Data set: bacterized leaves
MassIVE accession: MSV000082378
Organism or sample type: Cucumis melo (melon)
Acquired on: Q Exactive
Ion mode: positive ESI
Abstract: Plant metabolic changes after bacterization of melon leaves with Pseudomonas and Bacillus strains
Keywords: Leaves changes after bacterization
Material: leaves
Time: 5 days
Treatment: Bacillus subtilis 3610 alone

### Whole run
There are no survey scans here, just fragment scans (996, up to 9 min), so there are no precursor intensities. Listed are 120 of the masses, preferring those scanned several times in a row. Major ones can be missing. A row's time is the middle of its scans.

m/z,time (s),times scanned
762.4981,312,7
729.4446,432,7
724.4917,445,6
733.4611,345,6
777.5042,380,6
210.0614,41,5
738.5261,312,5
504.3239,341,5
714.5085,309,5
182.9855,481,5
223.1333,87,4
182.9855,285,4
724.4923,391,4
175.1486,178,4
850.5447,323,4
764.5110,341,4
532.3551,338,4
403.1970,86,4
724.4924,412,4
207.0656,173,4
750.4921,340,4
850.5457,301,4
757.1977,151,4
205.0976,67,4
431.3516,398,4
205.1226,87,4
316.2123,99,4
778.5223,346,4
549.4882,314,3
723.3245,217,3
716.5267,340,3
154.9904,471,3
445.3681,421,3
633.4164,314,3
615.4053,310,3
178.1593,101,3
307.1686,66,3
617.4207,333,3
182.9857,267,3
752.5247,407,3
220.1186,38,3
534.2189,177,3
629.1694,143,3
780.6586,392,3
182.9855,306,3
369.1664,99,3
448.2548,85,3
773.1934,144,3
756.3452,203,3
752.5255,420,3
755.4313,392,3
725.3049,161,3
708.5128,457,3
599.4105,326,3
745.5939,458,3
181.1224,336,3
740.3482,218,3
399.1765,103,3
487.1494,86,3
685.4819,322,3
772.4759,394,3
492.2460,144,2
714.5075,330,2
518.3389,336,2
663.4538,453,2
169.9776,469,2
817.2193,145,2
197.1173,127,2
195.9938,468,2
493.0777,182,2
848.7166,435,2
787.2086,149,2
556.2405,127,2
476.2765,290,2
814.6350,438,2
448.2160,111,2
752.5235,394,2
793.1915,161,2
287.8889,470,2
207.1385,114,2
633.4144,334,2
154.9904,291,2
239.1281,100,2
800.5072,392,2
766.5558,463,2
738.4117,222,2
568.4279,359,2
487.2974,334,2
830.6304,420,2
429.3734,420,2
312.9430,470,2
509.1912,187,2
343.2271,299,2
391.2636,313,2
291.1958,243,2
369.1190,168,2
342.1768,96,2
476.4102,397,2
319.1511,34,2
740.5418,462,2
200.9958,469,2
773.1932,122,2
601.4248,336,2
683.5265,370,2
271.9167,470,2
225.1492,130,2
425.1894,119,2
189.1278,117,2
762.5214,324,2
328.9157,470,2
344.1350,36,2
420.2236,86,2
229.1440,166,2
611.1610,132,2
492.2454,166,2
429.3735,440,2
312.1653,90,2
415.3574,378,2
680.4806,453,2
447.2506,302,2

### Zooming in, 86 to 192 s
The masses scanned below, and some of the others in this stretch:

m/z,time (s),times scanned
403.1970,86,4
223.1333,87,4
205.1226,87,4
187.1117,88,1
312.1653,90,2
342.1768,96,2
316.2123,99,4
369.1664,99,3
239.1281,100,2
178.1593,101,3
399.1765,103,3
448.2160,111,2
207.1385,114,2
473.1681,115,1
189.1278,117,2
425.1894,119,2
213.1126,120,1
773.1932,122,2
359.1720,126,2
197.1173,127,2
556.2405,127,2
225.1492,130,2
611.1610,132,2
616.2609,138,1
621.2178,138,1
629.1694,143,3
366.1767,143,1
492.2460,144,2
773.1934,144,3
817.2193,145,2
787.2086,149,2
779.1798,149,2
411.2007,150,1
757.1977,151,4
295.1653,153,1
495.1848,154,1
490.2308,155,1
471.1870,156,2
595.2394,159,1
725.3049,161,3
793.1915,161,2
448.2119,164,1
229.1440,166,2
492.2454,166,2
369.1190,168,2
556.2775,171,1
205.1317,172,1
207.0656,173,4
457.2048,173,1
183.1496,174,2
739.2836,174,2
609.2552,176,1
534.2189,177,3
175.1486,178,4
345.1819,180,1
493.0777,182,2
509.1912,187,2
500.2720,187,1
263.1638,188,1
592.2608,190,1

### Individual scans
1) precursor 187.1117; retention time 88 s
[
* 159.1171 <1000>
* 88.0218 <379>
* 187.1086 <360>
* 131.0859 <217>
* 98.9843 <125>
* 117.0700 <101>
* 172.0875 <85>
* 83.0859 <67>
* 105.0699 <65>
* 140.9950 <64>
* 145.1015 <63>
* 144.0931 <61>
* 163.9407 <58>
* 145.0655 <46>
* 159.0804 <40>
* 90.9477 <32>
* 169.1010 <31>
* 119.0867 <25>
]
Ion formula C13H15O+; adduct and structure open. Estimated probability 0.99.
Peaks:
- 83.0859: C6H11+ (C7H4O lost)
- 105.0699: C8H9+ (C5H6O lost)
- 117.0700: C9H9+ (C4H6O lost)
- 131.0859: C10H11+ (C3H4O lost)
- 145.0655: C10H9O+ (C3H6 lost)
- 145.1015: C11H13+ (C2H2O lost)
- 159.1171: C12H15+ (CO lost)

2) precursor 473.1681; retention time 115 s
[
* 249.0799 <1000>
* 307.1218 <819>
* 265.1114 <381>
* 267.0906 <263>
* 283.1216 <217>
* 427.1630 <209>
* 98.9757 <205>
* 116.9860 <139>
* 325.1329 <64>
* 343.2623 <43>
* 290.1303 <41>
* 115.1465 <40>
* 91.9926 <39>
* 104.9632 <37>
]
Precursor loses CH2O2 to 427.1630. Tentative formulas, best first: C16H36NaO10P2+ 0.22.

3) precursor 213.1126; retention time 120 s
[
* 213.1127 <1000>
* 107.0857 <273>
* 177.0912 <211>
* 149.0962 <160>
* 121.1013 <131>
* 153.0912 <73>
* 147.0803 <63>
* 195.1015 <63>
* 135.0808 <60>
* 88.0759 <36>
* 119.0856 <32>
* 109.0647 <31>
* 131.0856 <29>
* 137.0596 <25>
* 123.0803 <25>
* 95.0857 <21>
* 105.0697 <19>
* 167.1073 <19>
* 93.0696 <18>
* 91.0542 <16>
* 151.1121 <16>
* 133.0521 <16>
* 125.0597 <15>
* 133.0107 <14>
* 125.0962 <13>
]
C11H17O4+; most likely C11H16O4 as [M+H]+. No structure assigned. Estimated probability 0.89.
Peaks:
- 91.0542: C7H7+ (C4H10O4 lost)
- 93.0696: C7H9+ (C4H8O4 lost)
- 95.0857: C7H11+ (C4H6O4 lost)
- 105.0697: C8H9+ (C3H8O4 lost)
- 107.0857: C8H11+ (C3H6O4 lost)
- 109.0647: C7H9O+ (C4H8O3 lost)
- 119.0856: C9H11+ (C2H6O4 lost)
- 121.1013: C9H13+ (C2H4O4 lost)
- 123.0803: C8H11O+ (C3H6O3 lost)
- 125.0597: C7H9O2+ (C4H8O2 lost)
- 125.0962: C8H13O+ (C3H4O3 lost)
- 131.0856: C10H11+
- 135.0808: C9H11O+ (C2H6O3 lost)
- 137.0596: C8H9O2+ (C3H8O2 lost)
- 147.0803: C10H11O+
- 149.0962: C10H13O+ (CH2O2 + H2O lost)
- 151.1121: C10H15O+ (CH2O3 lost)
- 153.0912: C9H13O2+ (C2H4O2 lost)
- 167.1073: C10H15O2+ (CH2O2 lost)
- 177.0912: C11H13O2+ (2 H2O lost)
- 195.1015: C11H15O3+ (H2O lost)
- 213.1127: C11H17O4+ precursor

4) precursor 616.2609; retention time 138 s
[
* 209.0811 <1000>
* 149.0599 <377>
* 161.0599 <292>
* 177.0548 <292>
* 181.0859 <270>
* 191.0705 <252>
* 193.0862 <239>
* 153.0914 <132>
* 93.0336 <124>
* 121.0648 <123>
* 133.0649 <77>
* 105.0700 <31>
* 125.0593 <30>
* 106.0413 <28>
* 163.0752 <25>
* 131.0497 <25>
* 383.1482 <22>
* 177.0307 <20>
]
[M+NH4]+ of C28H38O14; a weak lead is COc1cc(C=CCO)cc(OC)c1OC(CO)C(O)c1cc(OC)c(OC2OC(CO)C(O)C(O)C2O)c(OC)c1 or something close to it. Estimated probability 0.52. Likely class: Lignan glycosides.
Peaks:
- 93.0336: C6H5O+
- 121.0648: C8H9O+
- 133.0649: C9H9O+
- 149.0599: C9H9O2+
- 153.0914: C9H13O2+
- 161.0599: C10H9O2+
- 177.0548: C10H9O3+
- 181.0859: C10H13O3+
- 191.0705: C11H11O3+
- 193.0862: C11H13O3+
- 209.0811: C11H13O4+
Possible structures for C28H38O14 [M+NH4]+ (probability):
- COc1cc(C=CCO)cc(OC)c1OC(CO)C(O)c1cc(OC)c(OC2OC(CO)C(O)C(O)C2O)c(OC)c1 11%
- COc1cc(C(O)C(COC2OC(CO)C(O)C(O)C2O)Oc2c(OC)cc(C=CCO)cc2OC)cc(OC)c1O 9%
- COc1cc(C(O)C(CO)Oc2c(OC)cc(C=CCOC3OC(CO)C(O)C(O)C3O)cc2OC)cc(OC)c1O 4%
- COc1cc(C(O)C(COC2C(O)OC(CO)C(O)C2O)Oc2c(OC)cc(C=CCO)cc2OC)cc(OC)c1O 3%
- other 73%

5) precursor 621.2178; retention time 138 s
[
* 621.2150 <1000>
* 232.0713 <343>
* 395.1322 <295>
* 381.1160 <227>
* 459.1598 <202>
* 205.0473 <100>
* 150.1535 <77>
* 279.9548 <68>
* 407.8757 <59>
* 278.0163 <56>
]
Comes out with scan 4, and together they fit one molecule, C28H38O14, as [M+NH4]+ there and [M+Na]+ here. So this ion is probably C28H38NaO14+.
Peaks:
- 205.0473: C9H10NaO4+
- 232.0713: C11H13NaO4+•
- 381.1160: C16H22NaO9+
- 395.1322: C17H24NaO9+
- 621.2150: C28H38NaO14+ precursor
Possible structures for C28H38O14 [M+Na]+ (probability):
- COc1cc(C=CCO)cc(OC)c1OC(CO)C(O)c1cc(OC)c(OC2OC(CO)C(O)C(O)C2O)c(OC)c1 44%
- COc1cc(C(O)C(COC2OC(CO)C(O)C(O)C2O)Oc2c(OC)cc(CC=CO)cc2OC)cc(OC)c1O 4%
- COc1cc(OC(CO)C(O)c2cc(OC)c(OC3OC(CO)C(O)C(O)C3O)c(OC)c2)c(OC)cc1C=CCO 4%
- other 48%

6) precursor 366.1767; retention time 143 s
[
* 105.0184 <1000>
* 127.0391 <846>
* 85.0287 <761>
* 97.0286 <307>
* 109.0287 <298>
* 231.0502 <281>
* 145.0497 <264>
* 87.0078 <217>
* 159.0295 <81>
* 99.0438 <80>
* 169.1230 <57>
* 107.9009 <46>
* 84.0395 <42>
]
C15H28NO9+; most likely C15H24O9 as [M+NH4]+. No structure assigned. Estimated probability 0.98.
Peaks:
- 85.0287: C4H5O2+
- 87.0078: C3H3O3+
- 97.0286: C5H5O2+
- 99.0438: C5H7O2+
- 105.0184: C3H5O4+
- 109.0287: C6H5O2+
- 127.0391: C6H7O3+
- 145.0497: C6H9O4+
- 159.0295: C6H7O5+
- 169.1230: C10H17O2+ (C5H11NO7 lost)
Possible structures for C15H24O9 [M+NH4]+ (probability):
- CCC=CCCOC1OC(COC(=O)CC(=O)O)C(O)C(O)C1O 43%
- other 57%

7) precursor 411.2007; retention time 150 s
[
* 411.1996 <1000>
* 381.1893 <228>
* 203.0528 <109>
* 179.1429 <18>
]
C19H32NaO8+; most likely C19H32O8 as [M+Na]+. No structure assigned. Estimated probability 0.97.
Peaks:
- 179.1429: C12H19O+
- 203.0528: C6H12NaO6+
- 381.1893: C18H30NaO7+ (CH2O lost)
- 411.1996: C19H32NaO8+ precursor

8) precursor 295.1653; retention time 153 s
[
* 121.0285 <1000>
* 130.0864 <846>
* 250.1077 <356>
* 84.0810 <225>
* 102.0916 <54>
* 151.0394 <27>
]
C15H23N2O4+ fits the precursor's mass; [M+H]+ of C15H22N2O4. Structure not assigned.
Peaks:
- 84.0810: C5H10N+
- 102.0916: C5H12NO+ (C10H11NO3 lost)
- 121.0285: C7H5O2+ (C8H18N2O2 lost)
- 130.0864: C6H12NO2+ (C9H11NO2 lost)
- 250.1077: C13H16NO4+ (C2H7N lost)

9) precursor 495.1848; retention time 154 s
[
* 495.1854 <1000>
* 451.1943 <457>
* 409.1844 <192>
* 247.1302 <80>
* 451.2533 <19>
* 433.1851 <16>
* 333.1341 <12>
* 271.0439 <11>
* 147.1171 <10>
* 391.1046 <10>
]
C22H32NaO11+; most likely C22H32O11 as [M+Na]+. No structure assigned. Estimated probability 0.96.
Peaks:
- 247.1302: C13H20NaO3+
- 409.1844: C19H30NaO8+ (C3H2O3 lost)
- 451.1943: C21H32NaO9+ (CO2 lost)
- 495.1854: C22H32NaO11+ precursor

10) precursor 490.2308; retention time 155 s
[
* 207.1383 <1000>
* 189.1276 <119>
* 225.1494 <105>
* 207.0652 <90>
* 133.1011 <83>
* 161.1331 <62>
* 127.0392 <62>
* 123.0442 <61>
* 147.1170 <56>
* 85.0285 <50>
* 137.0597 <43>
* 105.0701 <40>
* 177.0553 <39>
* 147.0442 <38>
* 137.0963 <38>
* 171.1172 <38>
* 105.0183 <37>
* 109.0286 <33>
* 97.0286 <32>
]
Appears at about the same time as scan 9, and together they fit one molecule, C22H32O11, as [M+Na]+ there and [M+NH4]+ here. The ion is then C22H36NO11+.
Peaks:
- 85.0285: C4H5O2+
- 105.0701: C8H9+
- 123.0442: C7H7O2+
- 127.0392: C6H7O3+
- 133.1011: C10H13+
- 137.0597: C8H9O2+
- 147.1170: C11H15+
- 161.1331: C12H17+
- 189.1276: C13H17O+
- 207.0652: C11H11O4+
- 207.1383: C13H19O2+
- 225.1494: C13H21O3+

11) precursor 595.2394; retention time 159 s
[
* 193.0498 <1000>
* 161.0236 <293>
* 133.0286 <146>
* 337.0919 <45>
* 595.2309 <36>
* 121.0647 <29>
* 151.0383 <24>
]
Best ion formula, uncertain: C29H39O13+. Estimated probability 0.77.
Peaks:
- 133.0286: C8H5O2+
- 161.0236: C9H5O3+
- 193.0498: C10H9O4+
- 337.0919: C16H17O8+

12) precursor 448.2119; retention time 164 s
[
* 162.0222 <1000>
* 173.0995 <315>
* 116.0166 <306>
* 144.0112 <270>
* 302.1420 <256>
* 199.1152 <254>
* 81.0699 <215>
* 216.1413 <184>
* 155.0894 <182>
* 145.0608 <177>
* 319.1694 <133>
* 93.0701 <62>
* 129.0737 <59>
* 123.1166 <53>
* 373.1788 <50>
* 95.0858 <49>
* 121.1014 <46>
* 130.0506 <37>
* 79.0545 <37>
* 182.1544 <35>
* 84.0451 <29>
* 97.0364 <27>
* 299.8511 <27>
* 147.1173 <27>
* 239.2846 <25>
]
C19H34N3O7S+; most likely C19H33N3O7S as [M+H]+. No structure assigned. Estimated probability 0.99. Likely class: Carboxylic acids and derivatives.
Peaks:
- 81.0699: C6H9+
- 93.0701: C7H9+
- 95.0858: C7H11+
- 116.0166: C4H6NOS+
- 121.1014: C9H13+
- 123.1166: C9H15+
- 129.0737: C7H13S+
- 144.0112: C5H6NO2S+
- 145.0608: C5H9N2O3+
- 155.0894: C9H15S+
- 162.0222: C5H8NO3S+
- 173.0995: C9H17OS+
- 199.1152: C11H19OS+
- 216.1413: C11H22NOS+
- 302.1420: C14H24NO4S+ (C5H10N2O3 lost)
- 319.1694: C14H27N2O4S+ (C5H7NO3 lost)
- 373.1788: C17H29N2O5S+ (C2H5NO2 lost)
Possible structures for C19H33N3O7S [M+H]+ (probability):
- CCCCCCC(CC=O)SCC(NC(=O)CCC(N)C(=O)O)C(=O)NCC(=O)O 43%
- other 57%

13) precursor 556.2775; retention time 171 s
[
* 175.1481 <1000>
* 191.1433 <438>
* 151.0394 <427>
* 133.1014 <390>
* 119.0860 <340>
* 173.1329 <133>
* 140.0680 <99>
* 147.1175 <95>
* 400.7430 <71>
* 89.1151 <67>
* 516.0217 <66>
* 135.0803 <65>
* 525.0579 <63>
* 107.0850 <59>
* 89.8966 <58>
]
C27H42NO11+; most likely C27H38O11 as [M+NH4]+. No structure assigned. Estimated probability 0.95.
Peaks:
- 107.0850: C8H11+
- 119.0860: C9H11+
- 133.1014: C10H13+
- 135.0803: C9H11O+
- 147.1175: C11H15+
- 151.0394: C8H7O3+
- 173.1329: C13H17+
- 175.1481: C13H19+
- 191.1433: C13H19O+

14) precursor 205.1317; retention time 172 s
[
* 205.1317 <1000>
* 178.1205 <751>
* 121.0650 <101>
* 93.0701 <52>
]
Ion formula C10H18N2NaO+; adduct and structure open. Estimated probability 0.94.
Peaks:
- 93.0701: C7H9+ (C3H9N2NaO lost)
- 121.0650: C8H9O+
- 178.1205: C9H17NNaO+ (HCN lost)
- 205.1317: C10H18N2NaO+ precursor

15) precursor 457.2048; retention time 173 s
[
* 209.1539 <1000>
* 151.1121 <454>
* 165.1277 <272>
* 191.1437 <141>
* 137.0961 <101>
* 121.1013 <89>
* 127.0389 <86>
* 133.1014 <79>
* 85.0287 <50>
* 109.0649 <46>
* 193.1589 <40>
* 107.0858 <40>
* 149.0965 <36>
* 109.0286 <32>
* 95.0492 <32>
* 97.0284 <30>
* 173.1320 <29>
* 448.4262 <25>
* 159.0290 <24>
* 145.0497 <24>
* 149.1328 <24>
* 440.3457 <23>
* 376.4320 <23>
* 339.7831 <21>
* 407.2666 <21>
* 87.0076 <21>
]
Ion formula C22H33O10+; adduct and structure open. Estimated probability 0.99. Likely class: Fatty Acyls.
Peaks:
- 85.0287: C4H5O2+
- 109.0649: C7H9O+
- 121.1013: C9H13+
- 127.0389: C6H7O3+
- 133.1014: C10H13+
- 137.0961: C9H13O+
- 151.1121: C10H15O+
- 165.1277: C11H17O+
- 191.1437: C13H19O+
- 193.1589: C13H21O+
- 209.1539: C13H21O2+

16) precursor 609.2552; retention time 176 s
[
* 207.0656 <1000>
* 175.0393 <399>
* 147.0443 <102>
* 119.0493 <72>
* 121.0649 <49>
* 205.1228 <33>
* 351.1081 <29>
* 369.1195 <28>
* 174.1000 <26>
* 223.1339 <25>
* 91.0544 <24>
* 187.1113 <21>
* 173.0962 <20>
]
Ion formula C30H41O13+; adduct and structure open. Estimated probability 0.99.
Peaks:
- 119.0493: C8H7O+
- 121.0649: C8H9O+
- 147.0443: C9H7O2+
- 175.0393: C10H7O3+
- 207.0656: C11H11O4+

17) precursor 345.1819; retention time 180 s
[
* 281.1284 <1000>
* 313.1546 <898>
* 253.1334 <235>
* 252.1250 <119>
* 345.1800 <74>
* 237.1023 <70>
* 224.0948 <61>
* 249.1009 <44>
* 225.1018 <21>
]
C19H25N2O4+; most likely C19H24N2O4 as [M+H]+. No structure assigned. Estimated probability 0.85.
Peaks:
- 252.1250: C16H16N2O+•
- 253.1334: C16H17N2O+ (C3H8O3 lost)
- 281.1284: C17H17N2O2+
- 313.1546: C18H21N2O3+ (CH4O lost)
- 345.1800: C19H25N2O4+ precursor

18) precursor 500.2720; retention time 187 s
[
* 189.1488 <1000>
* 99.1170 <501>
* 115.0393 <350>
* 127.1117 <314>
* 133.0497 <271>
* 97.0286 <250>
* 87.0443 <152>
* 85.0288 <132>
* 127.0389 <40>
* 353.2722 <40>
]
C21H42NO12+; most likely C21H38O12 as [M+NH4]+. No structure assigned. Estimated probability 0.93. Likely class: Fatty Acyls.
Peaks:
- 85.0288: C4H5O2+
- 87.0443: C4H7O2+
- 97.0286: C5H5O2+
- 99.1170: C7H15+
- 115.0393: C5H7O3+
- 127.0389: C6H7O3+
- 127.1117: C8H15O+
- 133.0497: C5H9O4+
- 189.1488: C10H21O3+

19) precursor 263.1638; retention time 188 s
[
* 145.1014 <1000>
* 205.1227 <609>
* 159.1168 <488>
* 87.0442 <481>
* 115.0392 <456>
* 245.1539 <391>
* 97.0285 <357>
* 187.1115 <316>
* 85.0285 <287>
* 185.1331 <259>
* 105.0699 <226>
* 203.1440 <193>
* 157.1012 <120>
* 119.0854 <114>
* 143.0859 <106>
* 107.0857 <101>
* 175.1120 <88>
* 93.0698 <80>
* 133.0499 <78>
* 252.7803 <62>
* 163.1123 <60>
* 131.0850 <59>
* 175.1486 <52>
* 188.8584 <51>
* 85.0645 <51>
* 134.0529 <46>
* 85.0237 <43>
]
Ion formula C16H23O3+; adduct and structure open. Estimated probability 0.99.
Peaks:
- 85.0285: C4H5O2+ (C12H18O lost)
- 85.0645: C5H9O+ (C11H14O2 lost)
- 87.0442: C4H7O2+ (C12H16O lost)
- 93.0698: C7H9+ (C9H14O3 lost)
- 97.0285: C5H5O2+ (C11H18O lost)
- 105.0699: C8H9+ (C8H14O3 lost)
- 107.0857: C8H11+ (C8H12O3 lost)
- 115.0392: C5H7O3+ (C11H16 lost)
- 119.0854: C9H11+ (C7H12O3 lost)
- 131.0850: C10H11+ (C6H12O3 lost)
- 143.0859: C11H11+ (C5H12O3 lost)
- 145.1014: C11H13+ (C5H10O3 lost)
- 157.1012: C12H13+ (C4H10O3 lost)
- 159.1168: C12H15+ (C4H8O3 lost)
- 163.1123: C11H15O+ (C5H8O2 lost)
- 175.1120: C12H15O+ (C4H8O2 lost)
- 175.1486: C13H19+ (C3H4O3 lost)
- 185.1331: C14H17+ (C2H6O3 lost)
- 187.1115: C13H15O+ (C3H8O2 lost)
- 203.1440: C14H19O+ (C2H4O2 lost)
- 205.1227: C13H17O2+ (C3H6O lost)
- 245.1539: C16H21O2+ (H2O lost)

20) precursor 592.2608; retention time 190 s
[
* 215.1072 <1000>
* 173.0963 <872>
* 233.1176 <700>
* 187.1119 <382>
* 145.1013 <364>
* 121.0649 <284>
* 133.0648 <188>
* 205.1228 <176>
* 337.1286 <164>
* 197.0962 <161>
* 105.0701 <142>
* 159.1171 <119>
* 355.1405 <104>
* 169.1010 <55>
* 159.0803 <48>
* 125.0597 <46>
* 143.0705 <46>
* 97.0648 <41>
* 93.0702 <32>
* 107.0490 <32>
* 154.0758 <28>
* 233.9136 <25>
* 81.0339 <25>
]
Ion formula C26H42NO14+; adduct and structure open. Estimated probability 0.95.
Peaks:
- 97.0648: C6H9O+
- 105.0701: C8H9+
- 121.0649: C8H9O+
- 125.0597: C7H9O2+
- 133.0648: C9H9O+
- 143.0705: C7H11O3+
- 145.1013: C11H13+
- 159.0803: C11H11O+
- 159.1171: C12H15+
- 169.1010: C13H13+
- 173.0963: C12H13O+
- 187.1119: C13H15O+
- 197.0962: C14H13O+
- 205.1228: C13H17O2+
- 215.1072: C14H15O2+
- 233.1176: C14H17O3+
- 337.1286: C17H21O7+
- 355.1405: C17H23O8+

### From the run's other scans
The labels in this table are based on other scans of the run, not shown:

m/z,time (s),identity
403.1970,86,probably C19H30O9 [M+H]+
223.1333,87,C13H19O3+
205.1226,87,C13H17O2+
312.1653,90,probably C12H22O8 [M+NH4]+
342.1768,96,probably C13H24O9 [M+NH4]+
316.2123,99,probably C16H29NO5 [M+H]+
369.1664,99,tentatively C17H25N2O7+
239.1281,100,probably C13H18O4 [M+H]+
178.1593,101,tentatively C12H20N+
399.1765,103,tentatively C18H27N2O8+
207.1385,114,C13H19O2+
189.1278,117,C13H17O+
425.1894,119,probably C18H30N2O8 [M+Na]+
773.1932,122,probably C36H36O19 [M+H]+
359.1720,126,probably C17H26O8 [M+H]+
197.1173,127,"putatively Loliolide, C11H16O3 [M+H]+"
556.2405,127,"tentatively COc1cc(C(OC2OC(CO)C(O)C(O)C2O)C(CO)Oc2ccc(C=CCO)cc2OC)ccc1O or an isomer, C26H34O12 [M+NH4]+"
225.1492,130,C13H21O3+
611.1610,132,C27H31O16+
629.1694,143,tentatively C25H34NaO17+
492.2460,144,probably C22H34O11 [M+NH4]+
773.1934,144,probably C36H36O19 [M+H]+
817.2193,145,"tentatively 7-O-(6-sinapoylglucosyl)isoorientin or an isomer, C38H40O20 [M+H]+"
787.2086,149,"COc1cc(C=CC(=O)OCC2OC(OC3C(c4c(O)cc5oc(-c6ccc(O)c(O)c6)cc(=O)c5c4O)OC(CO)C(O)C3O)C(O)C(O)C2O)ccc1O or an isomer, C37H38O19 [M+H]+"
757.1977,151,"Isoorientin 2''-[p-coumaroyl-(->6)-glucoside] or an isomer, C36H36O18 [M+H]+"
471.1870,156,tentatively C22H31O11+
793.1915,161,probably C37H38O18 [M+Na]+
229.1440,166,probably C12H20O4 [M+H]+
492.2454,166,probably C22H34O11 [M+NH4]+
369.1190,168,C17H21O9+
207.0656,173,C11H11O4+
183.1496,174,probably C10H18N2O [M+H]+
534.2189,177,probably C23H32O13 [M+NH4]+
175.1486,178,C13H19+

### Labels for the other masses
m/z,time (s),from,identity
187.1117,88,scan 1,C13H15O+
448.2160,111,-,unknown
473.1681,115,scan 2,unknown
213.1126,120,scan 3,probably C11H16O4 [M+H]+
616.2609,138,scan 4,"tentatively COc1cc(C=CCO)cc(OC)c1OC(CO)C(O)c1cc(OC)c(OC2OC(CO)C(O)C(O)C2O)c(OC)c1 or an isomer, C28H38O14 [M+NH4]+"
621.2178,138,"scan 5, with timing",probably [M+Na]+ of the molecule that gives 616.2609 (C28H38O14)
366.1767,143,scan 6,probably C15H24O9 [M+NH4]+
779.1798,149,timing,probably [M+Na]+ of the molecule that gives 757.1977 (C36H36O18)
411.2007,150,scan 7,probably C19H32O8 [M+Na]+
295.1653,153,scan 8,probably C15H22N2O4 [M+H]+
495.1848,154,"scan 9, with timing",probably [M+Na]+ of the molecule that gives 490.2308 (C22H32O11)
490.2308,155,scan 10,probably C22H32O11 [M+NH4]+
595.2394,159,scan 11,tentatively C29H39O13+
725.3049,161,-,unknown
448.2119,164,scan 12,probably C19H33N3O7S [M+H]+
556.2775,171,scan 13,probably C27H38O11 [M+NH4]+
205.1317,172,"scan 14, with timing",probably [M+Na]+ of the molecule that gives 183.1496 (C10H18N2O)
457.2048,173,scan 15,C22H33O10+
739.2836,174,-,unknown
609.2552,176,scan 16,C30H41O13+
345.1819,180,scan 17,probably C19H24N2O4 [M+H]+
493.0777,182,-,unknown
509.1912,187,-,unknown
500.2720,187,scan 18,probably C21H38O12 [M+NH4]+
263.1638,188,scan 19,C16H23O3+
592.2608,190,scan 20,C26H42NO14+

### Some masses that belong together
- At 138 s, 2 masses probably come from one molecule, tentatively COc1cc(C=CCO)cc(OC)c1OC(CO)C(O)c1cc(OC)c(OC2OC(CO)C(O)C(O)C2O)c(OC)c1 or an isomer (C28H38O14): 616.2609 [M+NH4]+ and 621.2178 [M+Na]+.
- At 151 s, 2 masses probably come from one molecule, Isoorientin 2''-[p-coumaroyl-(->6)-glucoside] or an isomer (C36H36O18): 757.1977 [M+H]+ and 779.1798 [M+Na]+.
- At 155 s, 2 masses probably come from one molecule, C22H32O11: 490.2308 [M+NH4]+ and 495.1848 [M+Na]+.
- At 174 s, 2 masses probably come from one molecule, C10H18N2O: 183.1496 [M+H]+ and 205.1317 [M+Na]+.